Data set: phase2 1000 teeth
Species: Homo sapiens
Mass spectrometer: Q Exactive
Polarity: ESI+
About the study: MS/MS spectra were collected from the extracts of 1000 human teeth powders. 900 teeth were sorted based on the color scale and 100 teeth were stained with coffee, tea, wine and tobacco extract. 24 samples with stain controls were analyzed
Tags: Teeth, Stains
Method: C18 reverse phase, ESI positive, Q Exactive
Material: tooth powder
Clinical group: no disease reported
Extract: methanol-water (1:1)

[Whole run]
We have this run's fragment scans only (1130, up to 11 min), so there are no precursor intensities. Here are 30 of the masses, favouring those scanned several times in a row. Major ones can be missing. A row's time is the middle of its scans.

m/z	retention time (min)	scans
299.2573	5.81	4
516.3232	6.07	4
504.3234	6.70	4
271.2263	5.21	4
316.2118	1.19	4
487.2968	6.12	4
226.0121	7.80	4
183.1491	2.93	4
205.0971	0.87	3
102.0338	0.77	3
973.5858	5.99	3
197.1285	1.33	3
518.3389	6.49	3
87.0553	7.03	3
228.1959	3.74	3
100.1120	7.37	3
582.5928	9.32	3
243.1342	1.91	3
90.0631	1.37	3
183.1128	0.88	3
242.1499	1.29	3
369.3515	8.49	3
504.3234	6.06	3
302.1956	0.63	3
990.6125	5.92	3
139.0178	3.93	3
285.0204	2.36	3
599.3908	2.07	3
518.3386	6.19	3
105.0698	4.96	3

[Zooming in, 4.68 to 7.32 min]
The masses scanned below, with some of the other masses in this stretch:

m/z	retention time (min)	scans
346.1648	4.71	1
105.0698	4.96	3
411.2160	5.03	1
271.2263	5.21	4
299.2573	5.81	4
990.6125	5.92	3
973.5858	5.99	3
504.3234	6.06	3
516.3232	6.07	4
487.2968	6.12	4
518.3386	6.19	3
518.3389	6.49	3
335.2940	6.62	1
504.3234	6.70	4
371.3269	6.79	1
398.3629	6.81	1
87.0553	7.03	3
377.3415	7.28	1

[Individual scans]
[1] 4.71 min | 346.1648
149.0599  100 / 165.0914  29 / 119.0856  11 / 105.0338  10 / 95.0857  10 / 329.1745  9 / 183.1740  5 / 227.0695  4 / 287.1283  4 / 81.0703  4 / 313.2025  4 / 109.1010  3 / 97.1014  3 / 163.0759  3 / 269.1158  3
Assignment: The ion is C19H24NO5+.
Peaks:
  95.0857 C7H11+
  105.0338 C7H5O+
  119.0856 C9H11+
  149.0599 C9H9O2+
  165.0914 C10H13O2+
  227.0695 C14H11O3+

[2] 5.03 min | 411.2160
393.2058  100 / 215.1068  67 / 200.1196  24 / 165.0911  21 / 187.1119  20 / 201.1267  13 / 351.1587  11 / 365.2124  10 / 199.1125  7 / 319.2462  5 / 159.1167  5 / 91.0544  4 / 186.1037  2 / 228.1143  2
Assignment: The ion is C25H31O5+.
Peaks:
  91.0544 C7H7+
  159.1167 C12H15+
  165.0911 C10H13O2+
  187.1119 C13H15O+
  199.1125 C14H15O+
  200.1196 C14H16O+•
  201.1267 C14H17O+
  215.1068 C14H15O2+
  351.1587 C22H23O4+ (C3H8O lost)
  365.2124 C24H29O3+ (CH2O2 lost)
  393.2058 C25H29O4+ (H2O lost)

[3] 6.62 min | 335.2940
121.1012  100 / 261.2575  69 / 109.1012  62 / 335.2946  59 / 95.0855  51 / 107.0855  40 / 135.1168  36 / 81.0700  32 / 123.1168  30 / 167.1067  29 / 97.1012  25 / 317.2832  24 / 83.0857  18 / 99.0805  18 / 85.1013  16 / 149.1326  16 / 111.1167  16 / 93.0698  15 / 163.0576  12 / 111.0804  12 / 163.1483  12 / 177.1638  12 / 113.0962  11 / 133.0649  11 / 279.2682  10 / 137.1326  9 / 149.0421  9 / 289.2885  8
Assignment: The ion is C22H39O2+.
Peaks:
  81.0700 C6H9+
  83.0857 C6H11+
  85.1013 C6H13+
  93.0698 C7H9+
  95.0855 C7H11+
  97.1012 C7H13+
  99.0805 C6H11O+
  107.0855 C8H11+
  109.1012 C8H13+
  111.0804 C7H11O+
  111.1167 C8H15+
  113.0962 C7H13O+
  121.1012 C9H13+
  123.1168 C9H15+
  133.0649 C9H9O+
  135.1168 C10H15+
  137.1326 C10H17+
  149.1326 C11H17+
  163.1483 C12H19+
  167.1067 C10H15O2+
  177.1638 C13H21+
  261.2575 C19H33+ (C3H6O2 lost)
  279.2682 C19H35O+ (C3H4O lost)
  289.2885 C21H37+ (CH2O2 lost)
  317.2832 C22H37O+ (H2O lost)
  335.2946 precursor

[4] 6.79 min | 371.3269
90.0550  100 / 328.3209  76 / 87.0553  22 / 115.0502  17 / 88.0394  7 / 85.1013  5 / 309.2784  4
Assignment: The ion is C21H43N2O3+. Class: Carboxylic acids and derivatives.
Peaks:
  85.1013 C6H13+
  87.0553 C3H7N2O+
  88.0394 C3H6NO2+
  90.0550 C3H8NO2+
  115.0502 C4H7N2O2+
  328.3209 C20H42NO2+ (HNCO lost)

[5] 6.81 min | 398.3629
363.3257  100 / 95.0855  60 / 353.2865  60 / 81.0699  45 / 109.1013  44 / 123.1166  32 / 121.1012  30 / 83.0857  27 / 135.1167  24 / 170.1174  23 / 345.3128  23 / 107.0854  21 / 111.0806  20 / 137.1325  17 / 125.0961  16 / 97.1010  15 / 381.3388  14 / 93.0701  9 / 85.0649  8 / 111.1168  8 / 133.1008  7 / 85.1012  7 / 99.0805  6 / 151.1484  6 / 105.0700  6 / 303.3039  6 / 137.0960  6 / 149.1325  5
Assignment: The ion is C24H48NO3+.
Peaks:
  81.0699 C6H9+
  83.0857 C6H11+
  85.0649 C5H9O+
  85.1012 C6H13+
  93.0701 C7H9+
  95.0855 C7H11+
  97.1010 C7H13+
  99.0805 C6H11O+
  105.0700 C8H9+
  107.0854 C8H11+
  109.1013 C8H13+
  111.0806 C7H11O+
  111.1168 C8H15+
  121.1012 C9H13+
  123.1166 C9H15+
  125.0961 C8H13O+
  133.1008 C10H13+
  135.1167 C10H15+
  137.0960 C9H13O+
  137.1325 C10H17+
  149.1325 C11H17+
  151.1484 C11H19+
  170.1174 C9H16NO2+
  303.3039 C22H39+
  363.3257 C24H43O2+ (H2O + NH3 lost)

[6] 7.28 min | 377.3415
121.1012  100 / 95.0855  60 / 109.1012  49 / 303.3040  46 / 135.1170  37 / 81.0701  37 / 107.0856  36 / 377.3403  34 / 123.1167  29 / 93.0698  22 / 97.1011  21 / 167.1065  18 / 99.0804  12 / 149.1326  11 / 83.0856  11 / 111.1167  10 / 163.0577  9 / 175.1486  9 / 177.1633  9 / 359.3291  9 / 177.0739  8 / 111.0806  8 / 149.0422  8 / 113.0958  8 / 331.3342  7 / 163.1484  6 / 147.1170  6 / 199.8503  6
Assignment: The ion is C25H45O2+.
Peaks:
  81.0701 C6H9+
  83.0856 C6H11+
  93.0698 C7H9+
  95.0855 C7H11+
  97.1011 C7H13+
  99.0804 C6H11O+
  107.0856 C8H11+
  109.1012 C8H13+
  111.0806 C7H11O+
  111.1167 C8H15+
  113.0958 C7H13O+
  121.1012 C9H13+
  123.1167 C9H15+
  135.1170 C10H15+
  147.1170 C11H15+
  149.1326 C11H17+
  163.1484 C12H19+
  167.1065 C10H15O2+
  175.1486 C13H19+
  177.1633 C13H21+
  303.3040 C22H39+ (C3H6O2 lost)
  377.3403 precursor

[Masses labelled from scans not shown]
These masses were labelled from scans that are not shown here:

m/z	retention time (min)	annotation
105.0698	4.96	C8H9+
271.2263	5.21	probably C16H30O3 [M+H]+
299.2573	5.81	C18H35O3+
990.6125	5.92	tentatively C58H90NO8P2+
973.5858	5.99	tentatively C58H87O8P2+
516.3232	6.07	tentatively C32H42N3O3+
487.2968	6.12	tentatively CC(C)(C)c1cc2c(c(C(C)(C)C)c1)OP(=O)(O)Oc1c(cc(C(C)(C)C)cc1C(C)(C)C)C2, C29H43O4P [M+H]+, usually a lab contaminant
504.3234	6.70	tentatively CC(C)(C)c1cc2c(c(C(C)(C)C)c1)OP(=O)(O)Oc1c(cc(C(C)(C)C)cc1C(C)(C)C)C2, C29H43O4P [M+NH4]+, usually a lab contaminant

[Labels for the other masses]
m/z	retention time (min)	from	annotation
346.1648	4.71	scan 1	C19H24NO5+
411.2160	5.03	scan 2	C25H31O5+
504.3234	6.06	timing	probably [M+NH4]+ of the molecule that gives 487.2968 (C29H43O4P), usually a lab contaminant
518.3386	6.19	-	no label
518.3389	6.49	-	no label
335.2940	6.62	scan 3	C22H39O2+
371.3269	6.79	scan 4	C21H43N2O3+
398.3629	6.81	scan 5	C24H48NO3+
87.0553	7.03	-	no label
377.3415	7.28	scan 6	C25H45O2+

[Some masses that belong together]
- At 6.12 min, 2 masses probably come from one molecule, tentatively CC(C)(C)c1cc2c(c(C(C)(C)C)c1)OP(=O)(O)Oc1c(cc(C(C)(C)C)cc1C(C)(C)C)C2 (C29H43O4P), usually a lab contaminant: 487.2968 [M+H]+ and 504.3234 [M+NH4]+.